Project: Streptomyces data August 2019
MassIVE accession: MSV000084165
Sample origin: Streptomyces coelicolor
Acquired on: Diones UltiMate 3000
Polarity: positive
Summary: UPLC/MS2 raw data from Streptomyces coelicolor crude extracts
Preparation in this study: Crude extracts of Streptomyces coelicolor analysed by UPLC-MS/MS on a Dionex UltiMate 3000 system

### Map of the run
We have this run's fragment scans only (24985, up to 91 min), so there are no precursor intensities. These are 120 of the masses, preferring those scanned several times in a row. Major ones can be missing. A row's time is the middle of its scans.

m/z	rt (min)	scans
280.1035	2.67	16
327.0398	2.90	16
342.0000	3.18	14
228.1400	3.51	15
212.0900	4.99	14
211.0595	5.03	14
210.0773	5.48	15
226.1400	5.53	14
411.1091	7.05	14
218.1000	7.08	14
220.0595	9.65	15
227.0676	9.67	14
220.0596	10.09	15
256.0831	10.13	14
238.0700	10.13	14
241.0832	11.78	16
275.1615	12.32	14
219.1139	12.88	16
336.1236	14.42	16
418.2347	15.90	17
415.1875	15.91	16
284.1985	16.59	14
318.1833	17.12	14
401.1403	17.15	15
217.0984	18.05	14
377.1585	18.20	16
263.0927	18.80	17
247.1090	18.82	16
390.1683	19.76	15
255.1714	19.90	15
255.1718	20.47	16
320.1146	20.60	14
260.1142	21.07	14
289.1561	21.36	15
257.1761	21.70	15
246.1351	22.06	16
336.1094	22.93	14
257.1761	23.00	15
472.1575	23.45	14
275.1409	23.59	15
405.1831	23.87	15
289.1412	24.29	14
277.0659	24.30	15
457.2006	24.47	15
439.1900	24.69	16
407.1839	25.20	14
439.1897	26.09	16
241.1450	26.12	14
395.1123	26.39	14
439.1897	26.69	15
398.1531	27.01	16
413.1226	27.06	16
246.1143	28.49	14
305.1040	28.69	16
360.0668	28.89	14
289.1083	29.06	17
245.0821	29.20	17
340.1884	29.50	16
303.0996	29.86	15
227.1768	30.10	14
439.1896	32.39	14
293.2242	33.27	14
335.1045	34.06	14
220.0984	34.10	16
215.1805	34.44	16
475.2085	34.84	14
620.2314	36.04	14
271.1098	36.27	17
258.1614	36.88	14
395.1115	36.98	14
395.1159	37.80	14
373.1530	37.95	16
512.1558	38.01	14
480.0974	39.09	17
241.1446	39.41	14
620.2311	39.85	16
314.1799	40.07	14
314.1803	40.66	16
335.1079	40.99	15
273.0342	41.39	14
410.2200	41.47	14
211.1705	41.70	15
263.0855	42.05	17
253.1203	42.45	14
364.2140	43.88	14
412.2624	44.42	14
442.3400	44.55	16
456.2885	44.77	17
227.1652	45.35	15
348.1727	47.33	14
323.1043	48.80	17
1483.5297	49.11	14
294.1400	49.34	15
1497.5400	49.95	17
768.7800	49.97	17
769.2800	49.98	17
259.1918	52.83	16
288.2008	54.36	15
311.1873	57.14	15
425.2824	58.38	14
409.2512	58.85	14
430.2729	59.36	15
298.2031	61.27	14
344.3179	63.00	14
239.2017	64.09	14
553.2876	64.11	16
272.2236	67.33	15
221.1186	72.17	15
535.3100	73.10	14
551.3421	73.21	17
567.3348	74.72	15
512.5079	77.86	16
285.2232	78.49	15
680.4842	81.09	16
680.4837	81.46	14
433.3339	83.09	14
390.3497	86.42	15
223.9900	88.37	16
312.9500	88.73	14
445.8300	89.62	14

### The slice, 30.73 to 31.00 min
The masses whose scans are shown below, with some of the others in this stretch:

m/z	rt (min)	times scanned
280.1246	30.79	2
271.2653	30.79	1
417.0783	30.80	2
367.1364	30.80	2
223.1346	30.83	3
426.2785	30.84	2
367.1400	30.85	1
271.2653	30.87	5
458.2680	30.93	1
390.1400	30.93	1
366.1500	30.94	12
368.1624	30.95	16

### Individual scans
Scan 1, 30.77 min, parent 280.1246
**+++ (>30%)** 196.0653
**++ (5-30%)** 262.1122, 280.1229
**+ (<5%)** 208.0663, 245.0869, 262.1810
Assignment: Likely formula C12H17N5OS ([M+H]+, ion C12H18N5OS+).
Peaks: m/z 196.0653 C7H10N5S+ loss of C5H8O; m/z 262.1122 C12H16N5S+ loss of H2O; m/z 280.1229 precursor
Candidates for C12H17N5OS [M+H]+, with the chance of each: CSc1nc(NCC=C(C)CO)c2c(ncn2C)n1, p=0.19; CSc1nc(NCC=C(C)CO)c2ncn(C)c2n1 (in silico), p=0.06; CSc1nc(N(C)CC=C(C)CO)c2[nH]cnc2n1 (in silico), p=0.04; not listed, p=0.71

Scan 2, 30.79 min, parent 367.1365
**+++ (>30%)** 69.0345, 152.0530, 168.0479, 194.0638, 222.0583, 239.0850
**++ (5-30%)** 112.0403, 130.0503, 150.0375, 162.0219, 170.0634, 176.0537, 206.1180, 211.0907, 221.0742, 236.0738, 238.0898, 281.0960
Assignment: Likely formula C17H22N2O5S ([M+H]+, ion C17H23N2O5S+).
Peaks: m/z 69.0345 C4H5O+; m/z 112.0403 C5H6NO2+; m/z 130.0503 C5H8NO3+; m/z 150.0375 C8H8NS+; m/z 152.0530 C8H10NS+; m/z 162.0219 C5H8NO3S+; m/z 168.0479 C8H10NOS+ loss of C9H13NO4; m/z 170.0634 C8H12NOS+ loss of C9H11NO4; m/z 176.0537 C10H10NS+ loss of C7H13NO5; m/z 194.0638 C10H12NOS+ loss of C7H11NO4; m/z 206.1180 C12H16NO2+ loss of C5H7NO3S; m/z 211.0907 C10H15N2OS+ loss of C7H8O4; m/z 221.0742 C11H13N2OS+ loss of C6H10O4; m/z 222.0583 C11H12NO2S+ loss of C6H11NO3; m/z 236.0738 C12H14NO2S+ loss of C5H9NO3; m/z 238.0898 C12H16NO2S+ loss of C5H7NO3; m/z 239.0850 C11H15N2O2S+ loss of C6H8O3; m/z 281.0960 C13H17N2O3S+ loss of C4H6O2

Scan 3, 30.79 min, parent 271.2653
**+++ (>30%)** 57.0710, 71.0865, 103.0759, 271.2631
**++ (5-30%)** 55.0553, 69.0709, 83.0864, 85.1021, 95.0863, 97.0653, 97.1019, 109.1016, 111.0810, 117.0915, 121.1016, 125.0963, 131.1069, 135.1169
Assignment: Likely formula C17H34O2 ([M+H]+, ion C17H35O2+).
Peaks: m/z 55.0553 C4H7+; m/z 57.0710 C4H9+; m/z 69.0709 C5H9+; m/z 71.0865 C5H11+; m/z 83.0864 C6H11+ loss of C11H24O2; m/z 85.1021 C6H13+ loss of C11H22O2; m/z 95.0863 C7H11+; m/z 97.0653 C6H9O+; m/z 97.1019 C7H13+ loss of C10H22O2; m/z 103.0759 C5H11O2+ loss of C12H24; m/z 109.1016 C8H13+; m/z 111.0810 C7H11O+; m/z 117.0915 C6H13O2+ loss of C11H22; m/z 121.1016 C9H13+; m/z 125.0963 C8H13O+; m/z 131.1069 C7H15O2+ loss of C10H20; m/z 135.1169 C10H15+; m/z 271.2631 precursor
Candidates for C17H34O2 [M+H]+, with the chance of each: Methyl hexadecanoate, CCCCCCCCCCCCCCCC(=O)OC, p=0.38; not listed, p=0.62

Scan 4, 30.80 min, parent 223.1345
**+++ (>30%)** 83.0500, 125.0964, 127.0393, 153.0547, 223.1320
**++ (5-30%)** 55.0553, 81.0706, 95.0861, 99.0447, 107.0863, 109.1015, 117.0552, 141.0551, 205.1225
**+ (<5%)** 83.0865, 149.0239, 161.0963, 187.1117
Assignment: Ion formula C13H19O3+; adduct and structure open.
Peaks: m/z 55.0553 C4H7+ loss of C9H12O3; m/z 81.0706 C6H9+ loss of C7H10O3; m/z 83.0500 C5H7O+ loss of C8H12O2; m/z 95.0861 C7H11+ loss of C6H8O3; m/z 99.0447 C5H7O2+ loss of C8H12O; m/z 107.0863 C8H11+ loss of C5H8O3; m/z 109.1015 C8H13+ loss of C5H6O3; m/z 117.0552 C5H9O3+ loss of C8H10; m/z 125.0964 C8H13O+ loss of C5H6O2; m/z 127.0393 C6H7O3+ loss of C7H12; m/z 141.0551 C7H9O3+ loss of C6H10; m/z 153.0547 C8H9O3+ loss of C5H10; m/z 205.1225 C13H17O2+ loss of H2O; m/z 223.1320 precursor

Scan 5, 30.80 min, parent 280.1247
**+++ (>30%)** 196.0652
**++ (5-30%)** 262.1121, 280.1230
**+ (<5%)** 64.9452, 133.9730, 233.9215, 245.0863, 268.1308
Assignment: Likely formula C12H17N5OS ([M+H]+, ion C12H18N5OS+).
Peaks: m/z 196.0652 C7H10N5S+ loss of C5H8O; m/z 262.1121 C12H16N5S+ loss of H2O; m/z 280.1230 precursor
Candidates for C12H17N5OS [M+H]+, with the chance of each: CSc1nc(NCC=C(C)CO)c2c(ncn2C)n1, p=0.19; CSc1nc(NCC=C(C)CO)c2ncn(C)c2n1 (in silico), p=0.06; CSc1nc(N(C)CC=C(C)CO)c2[nH]cnc2n1 (in silico), p=0.04; not listed, p=0.71

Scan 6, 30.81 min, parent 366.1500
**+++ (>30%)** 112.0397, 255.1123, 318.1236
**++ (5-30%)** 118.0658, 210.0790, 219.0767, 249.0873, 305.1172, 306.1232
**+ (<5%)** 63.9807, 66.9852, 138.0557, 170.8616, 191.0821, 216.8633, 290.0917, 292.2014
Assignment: Fragments with one fitting formula: 118.0658 C8H8N+, 112.0397 C5H6NO2+.

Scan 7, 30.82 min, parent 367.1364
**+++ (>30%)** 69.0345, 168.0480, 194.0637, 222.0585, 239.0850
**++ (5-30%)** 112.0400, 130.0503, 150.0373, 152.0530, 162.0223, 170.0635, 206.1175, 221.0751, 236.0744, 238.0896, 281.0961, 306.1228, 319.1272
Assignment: Likely formula C17H22N2O5S ([M+H]+, ion C17H23N2O5S+). Class: Carboxylic acids and derivatives.
Peaks: m/z 69.0345 C4H5O+; m/z 112.0400 C5H6NO2+; m/z 130.0503 C5H8NO3+; m/z 150.0373 C8H8NS+; m/z 152.0530 C8H10NS+; m/z 162.0223 C5H8NO3S+; m/z 168.0480 C8H10NOS+ loss of C9H13NO4; m/z 170.0635 C8H12NOS+ loss of C9H11NO4; m/z 194.0637 C10H12NOS+ loss of C7H11NO4; m/z 206.1175 C12H16NO2+ loss of C5H7NO3S; m/z 221.0751 C11H13N2OS+ loss of C6H10O4; m/z 222.0585 C11H12NO2S+ loss of C6H11NO3; m/z 236.0744 C12H14NO2S+ loss of C5H9NO3; m/z 238.0896 C12H16NO2S+ loss of C5H7NO3; m/z 239.0850 C11H15N2O2S+ loss of C6H8O3; m/z 281.0961 C13H17N2O3S+ loss of C4H6O2; m/z 306.1228 C15H18N2O5+•

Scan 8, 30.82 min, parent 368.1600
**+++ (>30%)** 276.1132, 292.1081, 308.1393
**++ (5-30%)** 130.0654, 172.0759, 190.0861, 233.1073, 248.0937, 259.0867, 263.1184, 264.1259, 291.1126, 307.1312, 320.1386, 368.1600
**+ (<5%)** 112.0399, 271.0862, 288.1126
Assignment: Likely formula C20H21N3O4 ([M+H]+, ion C20H22N3O4+).
Peaks: m/z 112.0399 C5H6NO2+; m/z 130.0654 C9H8N+; m/z 172.0759 C11H10NO+ loss of C9H12N2O3; m/z 190.0861 C11H12NO2+ loss of C9H10N2O2; m/z 233.1073 C16H13N2+ loss of C4H9NO4; m/z 248.0937 C13H14NO4+ loss of C7H8N2; m/z 259.0867 C17H11N2O+; m/z 263.1184 C17H15N2O+ loss of C3H7NO3; m/z 271.0862 C18H11N2O+; m/z 276.1132 C17H14N3O+ loss of C3H8O3; m/z 291.1126 C18H15N2O2+ loss of C2H7NO2; m/z 292.1081 C17H14N3O2+ loss of C3H8O2; m/z 307.1312 C18H17N3O2+•; m/z 308.1393 C18H18N3O2+ loss of C2H4O2; m/z 320.1386 C19H18N3O2+ loss of CH4O2; m/z 368.1600 precursor

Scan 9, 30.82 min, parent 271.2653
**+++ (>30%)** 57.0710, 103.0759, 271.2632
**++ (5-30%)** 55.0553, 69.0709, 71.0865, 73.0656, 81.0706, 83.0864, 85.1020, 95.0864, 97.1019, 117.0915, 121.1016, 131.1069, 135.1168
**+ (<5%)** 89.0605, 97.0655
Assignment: Likely formula C17H34O2 ([M+H]+, ion C17H35O2+). Class: Fatty Acyls.
Peaks: m/z 55.0553 C4H7+; m/z 57.0710 C4H9+; m/z 69.0709 C5H9+; m/z 71.0865 C5H11+; m/z 73.0656 C4H9O+ loss of C13H26O; m/z 81.0706 C6H9+; m/z 83.0864 C6H11+ loss of C11H24O2; m/z 85.1020 C6H13+ loss of C11H22O2; m/z 95.0864 C7H11+; m/z 97.0655 C6H9O+; m/z 97.1019 C7H13+ loss of C10H22O2; m/z 103.0759 C5H11O2+ loss of C12H24; m/z 117.0915 C6H13O2+ loss of C11H22; m/z 121.1016 C9H13+; m/z 131.1069 C7H15O2+ loss of C10H20; m/z 135.1168 C10H15+; m/z 271.2632 precursor
Candidates for C17H34O2 [M+H]+, with the chance of each: Methyl hexadecanoate, CCCCCCCCCCCCCCCC(=O)OC, p=0.38; not listed, p=0.62

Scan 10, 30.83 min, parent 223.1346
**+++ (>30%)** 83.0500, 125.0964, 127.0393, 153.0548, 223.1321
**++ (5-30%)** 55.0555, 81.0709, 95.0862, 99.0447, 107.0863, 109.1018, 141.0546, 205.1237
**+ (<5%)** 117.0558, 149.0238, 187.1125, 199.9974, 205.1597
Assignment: Ion formula C13H19O3+; adduct and structure open.
Peaks: m/z 81.0709 C6H9+ loss of C7H10O3; m/z 83.0500 C5H7O+ loss of C8H12O2; m/z 95.0862 C7H11+ loss of C6H8O3; m/z 99.0447 C5H7O2+ loss of C8H12O; m/z 107.0863 C8H11+ loss of C5H8O3; m/z 109.1018 C8H13+ loss of C5H6O3; m/z 125.0964 C8H13O+ loss of C5H6O2; m/z 127.0393 C6H7O3+ loss of C7H12; m/z 141.0546 C7H9O3+ loss of C6H10; m/z 153.0548 C8H9O3+ loss of C5H10; m/z 205.1237 C13H17O2+ loss of H2O; m/z 223.1321 precursor

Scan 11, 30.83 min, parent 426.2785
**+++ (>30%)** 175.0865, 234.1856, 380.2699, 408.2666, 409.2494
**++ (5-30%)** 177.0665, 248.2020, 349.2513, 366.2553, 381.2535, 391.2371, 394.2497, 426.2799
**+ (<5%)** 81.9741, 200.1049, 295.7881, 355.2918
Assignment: Ion formula C25H36N3O3+; adduct and structure open.
Peaks: m/z 175.0865 C10H11N2O+; m/z 177.0665 C9H9N2O2+; m/z 234.1856 C15H24NO+ loss of C10H12N2O2; m/z 248.2020 C16H26NO+ loss of C9H10N2O2; m/z 349.2513 C20H33N2O3+ loss of C5H3N; m/z 366.2553 C23H32N3O+ loss of C2H4O2; m/z 380.2699 C24H34N3O+ loss of CH2O2; m/z 381.2535 C24H33N2O2+ loss of CH3NO; m/z 391.2371 C25H31N2O2+ loss of H2O + NH3; m/z 394.2497 C24H32N3O2+ loss of CH4O; m/z 408.2666 C25H34N3O2+ loss of H2O; m/z 409.2494 C25H33N2O3+ loss of NH3; m/z 426.2799 precursor

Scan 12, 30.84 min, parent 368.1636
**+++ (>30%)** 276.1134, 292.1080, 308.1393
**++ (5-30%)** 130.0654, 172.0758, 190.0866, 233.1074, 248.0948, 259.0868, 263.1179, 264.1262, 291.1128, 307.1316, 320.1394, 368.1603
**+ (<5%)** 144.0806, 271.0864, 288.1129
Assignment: Likely formula C20H21N3O4 ([M+H]+, ion C20H22N3O4+).
Peaks: m/z 130.0654 C9H8N+; m/z 172.0758 C11H10NO+ loss of C9H12N2O3; m/z 190.0866 C11H12NO2+ loss of C9H10N2O2; m/z 233.1074 C16H13N2+ loss of C4H9NO4; m/z 259.0868 C17H11N2O+; m/z 263.1179 C17H15N2O+ loss of C3H7NO3; m/z 271.0864 C18H11N2O+; m/z 276.1134 C17H14N3O+ loss of C3H8O3; m/z 291.1128 C18H15N2O2+ loss of C2H7NO2; m/z 292.1080 C17H14N3O2+ loss of C3H8O2; m/z 307.1316 C18H17N3O2+•; m/z 308.1393 C18H18N3O2+ loss of C2H4O2; m/z 320.1394 C19H18N3O2+ loss of CH4O2; m/z 368.1603 precursor

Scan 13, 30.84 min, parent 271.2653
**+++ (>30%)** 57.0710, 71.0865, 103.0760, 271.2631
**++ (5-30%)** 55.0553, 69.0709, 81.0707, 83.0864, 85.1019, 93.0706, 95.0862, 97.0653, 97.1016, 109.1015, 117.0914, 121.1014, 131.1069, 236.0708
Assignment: Likely formula C17H34O2 ([M+H]+, ion C17H35O2+). Class: Fatty Acyls.
Peaks: m/z 55.0553 C4H7+; m/z 57.0710 C4H9+; m/z 69.0709 C5H9+; m/z 71.0865 C5H11+; m/z 81.0707 C6H9+; m/z 83.0864 C6H11+ loss of C11H24O2; m/z 85.1019 C6H13+ loss of C11H22O2; m/z 93.0706 C7H9+; m/z 95.0862 C7H11+; m/z 97.0653 C6H9O+; m/z 97.1016 C7H13+ loss of C10H22O2; m/z 103.0760 C5H11O2+ loss of C12H24; m/z 109.1015 C8H13+; m/z 117.0914 C6H13O2+ loss of C11H22; m/z 121.1014 C9H13+; m/z 131.1069 C7H15O2+ loss of C10H20; m/z 271.2631 precursor
Candidates for C17H34O2 [M+H]+, with the chance of each: Methyl hexadecanoate, CCCCCCCCCCCCCCCC(=O)OC, p=0.38; not listed, p=0.62

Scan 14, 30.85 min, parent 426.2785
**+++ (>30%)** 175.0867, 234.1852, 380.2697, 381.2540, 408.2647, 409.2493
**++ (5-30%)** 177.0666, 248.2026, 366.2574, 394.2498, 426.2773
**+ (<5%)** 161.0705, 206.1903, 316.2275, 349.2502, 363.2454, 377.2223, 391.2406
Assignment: Ion formula C25H36N3O3+; adduct and structure open.
Peaks: m/z 175.0867 C10H11N2O+; m/z 177.0666 C9H9N2O2+; m/z 206.1903 C14H24N+; m/z 234.1852 C15H24NO+ loss of C10H12N2O2; m/z 248.2026 C16H26NO+ loss of C9H10N2O2; m/z 316.2275 C20H30NO2+ loss of C5H6N2O; m/z 349.2502 C20H33N2O3+ loss of C5H3N; m/z 363.2454 C24H31N2O+ loss of CH5NO2; m/z 380.2697 C24H34N3O+ loss of CH2O2; m/z 381.2540 C24H33N2O2+ loss of CH3NO; m/z 391.2406 C25H31N2O2+ loss of H2O + NH3; m/z 394.2498 C24H32N3O2+ loss of CH4O; m/z 408.2647 C25H34N3O2+ loss of H2O; m/z 409.2493 C25H33N2O3+ loss of NH3; m/z 426.2773 precursor

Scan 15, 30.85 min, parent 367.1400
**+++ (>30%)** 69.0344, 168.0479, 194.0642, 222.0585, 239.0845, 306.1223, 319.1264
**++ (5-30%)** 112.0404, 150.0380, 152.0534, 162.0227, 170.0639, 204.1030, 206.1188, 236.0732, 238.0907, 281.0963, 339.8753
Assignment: Fragments with one fitting formula: 112.0404 C5H6NO2+, 69.0344 C4H5O+.

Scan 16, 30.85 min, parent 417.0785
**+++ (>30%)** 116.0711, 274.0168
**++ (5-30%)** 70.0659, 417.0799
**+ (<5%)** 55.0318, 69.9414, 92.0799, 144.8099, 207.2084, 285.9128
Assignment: Fragments with one fitting formula: 116.0711 C5H10NO2+, 70.0659 C4H8N+. Possible markers: 70.0659 (proline immonium). Formula candidates: C15H17N2O12+ 0.18.

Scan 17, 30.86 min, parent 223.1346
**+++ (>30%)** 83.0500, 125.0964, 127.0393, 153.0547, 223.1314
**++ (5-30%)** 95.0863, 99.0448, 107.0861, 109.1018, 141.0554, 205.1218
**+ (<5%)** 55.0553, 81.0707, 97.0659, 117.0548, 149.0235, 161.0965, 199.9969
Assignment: Ion formula C13H19O3+; adduct and structure open. A better scan would help confirm this.
Peaks: m/z 55.0553 C4H7+ loss of C9H12O3; m/z 81.0707 C6H9+ loss of C7H10O3; m/z 83.0500 C5H7O+ loss of C8H12O2; m/z 95.0863 C7H11+ loss of C6H8O3; m/z 99.0448 C5H7O2+ loss of C8H12O; m/z 107.0861 C8H11+ loss of C5H8O3; m/z 109.1018 C8H13+ loss of C5H6O3; m/z 125.0964 C8H13O+ loss of C5H6O2; m/z 127.0393 C6H7O3+ loss of C7H12; m/z 141.0554 C7H9O3+ loss of C6H10; m/z 153.0547 C8H9O3+ loss of C5H10; m/z 161.0965 C11H13O+ loss of C2H6O2; m/z 205.1218 C13H17O2+ loss of H2O; m/z 223.1314 precursor

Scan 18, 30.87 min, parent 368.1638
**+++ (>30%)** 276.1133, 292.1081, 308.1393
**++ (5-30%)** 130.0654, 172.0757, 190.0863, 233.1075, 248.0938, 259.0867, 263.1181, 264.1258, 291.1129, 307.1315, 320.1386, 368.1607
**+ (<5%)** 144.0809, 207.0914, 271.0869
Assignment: Likely formula C20H21N3O4 ([M+H]+, ion C20H22N3O4+).
Peaks: m/z 130.0654 C9H8N+; m/z 172.0757 C11H10NO+ loss of C9H12N2O3; m/z 190.0863 C11H12NO2+ loss of C9H10N2O2; m/z 233.1075 C16H13N2+ loss of C4H9NO4; m/z 248.0938 C13H14NO4+ loss of C7H8N2; m/z 259.0867 C17H11N2O+; m/z 263.1181 C17H15N2O+ loss of C3H7NO3; m/z 276.1133 C17H14N3O+ loss of C3H8O3; m/z 291.1129 C18H15N2O2+ loss of C2H7NO2; m/z 292.1081 C17H14N3O2+ loss of C3H8O2; m/z 307.1315 C18H17N3O2+•; m/z 308.1393 C18H18N3O2+ loss of C2H4O2; m/z 320.1386 C19H18N3O2+ loss of CH4O2; m/z 368.1607 precursor

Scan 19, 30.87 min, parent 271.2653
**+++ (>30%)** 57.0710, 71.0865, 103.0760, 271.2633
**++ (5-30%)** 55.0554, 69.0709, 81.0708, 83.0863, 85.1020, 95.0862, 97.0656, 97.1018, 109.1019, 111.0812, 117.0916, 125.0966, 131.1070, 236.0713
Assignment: Likely formula C17H34O2 ([M+H]+, ion C17H35O2+).
Peaks: m/z 57.0710 C4H9+; m/z 69.0709 C5H9+; m/z 71.0865 C5H11+; m/z 81.0708 C6H9+; m/z 83.0863 C6H11+ loss of C11H24O2; m/z 85.1020 C6H13+ loss of C11H22O2; m/z 95.0862 C7H11+; m/z 97.0656 C6H9O+; m/z 97.1018 C7H13+ loss of C10H22O2; m/z 103.0760 C5H11O2+ loss of C12H24; m/z 109.1019 C8H13+; m/z 111.0812 C7H11O+; m/z 117.0916 C6H13O2+ loss of C11H22; m/z 125.0966 C8H13O+; m/z 131.1070 C7H15O2+ loss of C10H20; m/z 271.2633 precursor
Candidates for C17H34O2 [M+H]+, with the chance of each: Methyl hexadecanoate, CCCCCCCCCCCCCCCC(=O)OC, p=0.38; not listed, p=0.62

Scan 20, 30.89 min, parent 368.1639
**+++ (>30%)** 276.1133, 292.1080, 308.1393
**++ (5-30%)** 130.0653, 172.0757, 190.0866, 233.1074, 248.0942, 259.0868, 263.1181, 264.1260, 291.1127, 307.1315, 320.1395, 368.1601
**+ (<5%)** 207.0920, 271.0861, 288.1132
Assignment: Likely formula C20H21N3O4 ([M+H]+, ion C20H22N3O4+).
Peaks: m/z 130.0653 C9H8N+; m/z 172.0757 C11H10NO+ loss of C9H12N2O3; m/z 190.0866 C11H12NO2+ loss of C9H10N2O2; m/z 233.1074 C16H13N2+ loss of C4H9NO4; m/z 259.0868 C17H11N2O+; m/z 263.1181 C17H15N2O+ loss of C3H7NO3; m/z 276.1133 C17H14N3O+ loss of C3H8O3; m/z 291.1127 C18H15N2O2+ loss of C2H7NO2; m/z 292.1080 C17H14N3O2+ loss of C3H8O2; m/z 307.1315 C18H17N3O2+•; m/z 308.1393 C18H18N3O2+ loss of C2H4O2; m/z 320.1395 C19H18N3O2+ loss of CH4O2; m/z 368.1601 precursor

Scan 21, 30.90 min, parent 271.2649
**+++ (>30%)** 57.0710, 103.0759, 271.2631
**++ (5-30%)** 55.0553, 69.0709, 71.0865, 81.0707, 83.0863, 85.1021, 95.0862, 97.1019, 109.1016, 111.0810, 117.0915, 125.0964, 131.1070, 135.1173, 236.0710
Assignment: Likely formula C17H34O2 ([M+H]+, ion C17H35O2+).
Peaks: m/z 55.0553 C4H7+; m/z 57.0710 C4H9+; m/z 69.0709 C5H9+; m/z 71.0865 C5H11+; m/z 81.0707 C6H9+; m/z 83.0863 C6H11+ loss of C11H24O2; m/z 85.1021 C6H13+ loss of C11H22O2; m/z 95.0862 C7H11+; m/z 97.1019 C7H13+ loss of C10H22O2; m/z 103.0759 C5H11O2+ loss of C12H24; m/z 109.1016 C8H13+; m/z 111.0810 C7H11O+; m/z 117.0915 C6H13O2+ loss of C11H22; m/z 125.0964 C8H13O+; m/z 131.1070 C7H15O2+ loss of C10H20; m/z 135.1173 C10H15+; m/z 271.2631 precursor
Candidates for C17H34O2 [M+H]+, with the chance of each: Methyl hexadecanoate, CCCCCCCCCCCCCCCC(=O)OC, p=0.38; not listed, p=0.62

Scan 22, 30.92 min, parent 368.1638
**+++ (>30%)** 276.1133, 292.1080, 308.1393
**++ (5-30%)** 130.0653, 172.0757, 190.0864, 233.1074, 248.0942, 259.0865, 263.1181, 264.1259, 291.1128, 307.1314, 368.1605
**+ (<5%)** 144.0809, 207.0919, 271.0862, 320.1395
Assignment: Likely formula C20H21N3O4 ([M+H]+, ion C20H22N3O4+).
Peaks: m/z 130.0653 C9H8N+; m/z 172.0757 C11H10NO+ loss of C9H12N2O3; m/z 190.0864 C11H12NO2+ loss of C9H10N2O2; m/z 233.1074 C16H13N2+ loss of C4H9NO4; m/z 259.0865 C17H11N2O+; m/z 263.1181 C17H15N2O+ loss of C3H7NO3; m/z 271.0862 C18H11N2O+; m/z 276.1133 C17H14N3O+ loss of C3H8O3; m/z 291.1128 C18H15N2O2+ loss of C2H7NO2; m/z 292.1080 C17H14N3O2+ loss of C3H8O2; m/z 307.1314 C18H17N3O2+•; m/z 308.1393 C18H18N3O2+ loss of C2H4O2; m/z 320.1395 C19H18N3O2+ loss of CH4O2; m/z 368.1605 precursor

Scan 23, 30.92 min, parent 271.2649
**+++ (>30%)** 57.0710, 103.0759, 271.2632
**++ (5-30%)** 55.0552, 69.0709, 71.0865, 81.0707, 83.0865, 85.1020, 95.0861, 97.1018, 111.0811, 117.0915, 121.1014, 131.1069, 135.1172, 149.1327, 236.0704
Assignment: Likely formula C17H34O2 ([M+H]+, ion C17H35O2+).
Peaks: m/z 55.0552 C4H7+; m/z 57.0710 C4H9+; m/z 69.0709 C5H9+; m/z 71.0865 C5H11+; m/z 81.0707 C6H9+; m/z 83.0865 C6H11+ loss of C11H24O2; m/z 85.1020 C6H13+ loss of C11H22O2; m/z 95.0861 C7H11+; m/z 97.1018 C7H13+ loss of C10H22O2; m/z 103.0759 C5H11O2+ loss of C12H24; m/z 111.0811 C7H11O+; m/z 117.0915 C6H13O2+ loss of C11H22; m/z 121.1014 C9H13+; m/z 131.1069 C7H15O2+ loss of C10H20; m/z 135.1172 C10H15+; m/z 149.1327 C11H17+; m/z 271.2632 precursor
Candidates for C17H34O2 [M+H]+, with the chance of each: Methyl hexadecanoate, CCCCCCCCCCCCCCCC(=O)OC, p=0.38; not listed, p=0.62

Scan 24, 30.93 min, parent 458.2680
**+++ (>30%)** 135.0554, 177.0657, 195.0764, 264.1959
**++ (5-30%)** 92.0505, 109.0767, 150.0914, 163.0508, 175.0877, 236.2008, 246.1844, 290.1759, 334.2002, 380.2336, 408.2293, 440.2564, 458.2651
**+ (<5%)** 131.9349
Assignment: Likely formula C25H35N3O5 ([M+H]+, ion C25H36N3O5+).
Peaks: m/z 92.0505 C6H6N+; m/z 109.0767 C6H9N2+; m/z 135.0554 C7H7N2O+; m/z 150.0914 C9H12NO+; m/z 163.0508 C8H7N2O2+; m/z 175.0877 C10H11N2O+; m/z 177.0657 C9H9N2O2+; m/z 195.0764 C9H11N2O3+; m/z 236.2008 C15H26NO+; m/z 264.1959 C16H26NO2+ loss of C9H10N2O3; m/z 290.1759 C17H24NO3+ loss of C8H12N2O2; m/z 380.2336 C23H30N3O2+ loss of C2H6O3; m/z 408.2293 C24H30N3O3+; m/z 440.2564 C25H34N3O4+ loss of H2O; m/z 458.2651 precursor

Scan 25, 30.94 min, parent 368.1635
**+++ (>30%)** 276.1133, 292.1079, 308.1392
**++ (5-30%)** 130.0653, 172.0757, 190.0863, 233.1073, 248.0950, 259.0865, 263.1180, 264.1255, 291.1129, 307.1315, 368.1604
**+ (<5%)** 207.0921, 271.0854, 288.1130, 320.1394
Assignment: Likely formula C20H21N3O4 ([M+H]+, ion C20H22N3O4+).
Peaks: m/z 130.0653 C9H8N+; m/z 172.0757 C11H10NO+ loss of C9H12N2O3; m/z 190.0863 C11H12NO2+ loss of C9H10N2O2; m/z 233.1073 C16H13N2+ loss of C4H9NO4; m/z 259.0865 C17H11N2O+; m/z 263.1180 C17H15N2O+ loss of C3H7NO3; m/z 276.1133 C17H14N3O+ loss of C3H8O3; m/z 291.1129 C18H15N2O2+ loss of C2H7NO2; m/z 292.1079 C17H14N3O2+ loss of C3H8O2; m/z 307.1315 C18H17N3O2+•; m/z 308.1392 C18H18N3O2+ loss of C2H4O2; m/z 320.1394 C19H18N3O2+ loss of CH4O2; m/z 368.1604 precursor

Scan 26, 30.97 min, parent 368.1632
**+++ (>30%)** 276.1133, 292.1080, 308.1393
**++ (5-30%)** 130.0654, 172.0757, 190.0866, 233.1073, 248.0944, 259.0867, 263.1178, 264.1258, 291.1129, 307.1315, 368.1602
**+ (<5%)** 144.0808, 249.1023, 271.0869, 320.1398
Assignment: Likely formula C20H21N3O4 ([M+H]+, ion C20H22N3O4+).
Peaks: m/z 130.0654 C9H8N+; m/z 172.0757 C11H10NO+ loss of C9H12N2O3; m/z 190.0866 C11H12NO2+ loss of C9H10N2O2; m/z 233.1073 C16H13N2+ loss of C4H9NO4; m/z 259.0867 C17H11N2O+; m/z 263.1178 C17H15N2O+ loss of C3H7NO3; m/z 276.1133 C17H14N3O+ loss of C3H8O3; m/z 291.1129 C18H15N2O2+ loss of C2H7NO2; m/z 292.1080 C17H14N3O2+ loss of C3H8O2; m/z 307.1315 C18H17N3O2+•; m/z 308.1393 C18H18N3O2+ loss of C2H4O2; m/z 320.1398 C19H18N3O2+ loss of CH4O2; m/z 368.1602 precursor

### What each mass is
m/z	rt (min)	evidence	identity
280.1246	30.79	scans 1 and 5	probably C12H17N5OS [M+H]+
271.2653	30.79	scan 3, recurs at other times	probably C17H34O2 [M+H]+ (perhaps background, or a peak's tail)
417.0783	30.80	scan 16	unlabelled
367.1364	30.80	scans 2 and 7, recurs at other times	probably C17H22N2O5S [M+H]+ (perhaps background, or a peak's tail)
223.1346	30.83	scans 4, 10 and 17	C13H19O3+
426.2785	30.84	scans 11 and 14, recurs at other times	C25H36N3O3+ (perhaps background, or a peak's tail)
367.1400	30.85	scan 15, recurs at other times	unlabelled (perhaps background, or a peak's tail)
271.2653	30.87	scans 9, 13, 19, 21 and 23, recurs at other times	probably C17H34O2 [M+H]+ (perhaps background, or a peak's tail)
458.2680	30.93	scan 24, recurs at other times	probably C25H35N3O5 [M+H]+ (perhaps background, or a peak's tail)
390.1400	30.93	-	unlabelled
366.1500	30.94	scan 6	unlabelled
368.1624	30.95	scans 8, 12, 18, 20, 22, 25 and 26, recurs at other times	probably C20H21N3O4 [M+H]+ (perhaps background, or a peak's tail)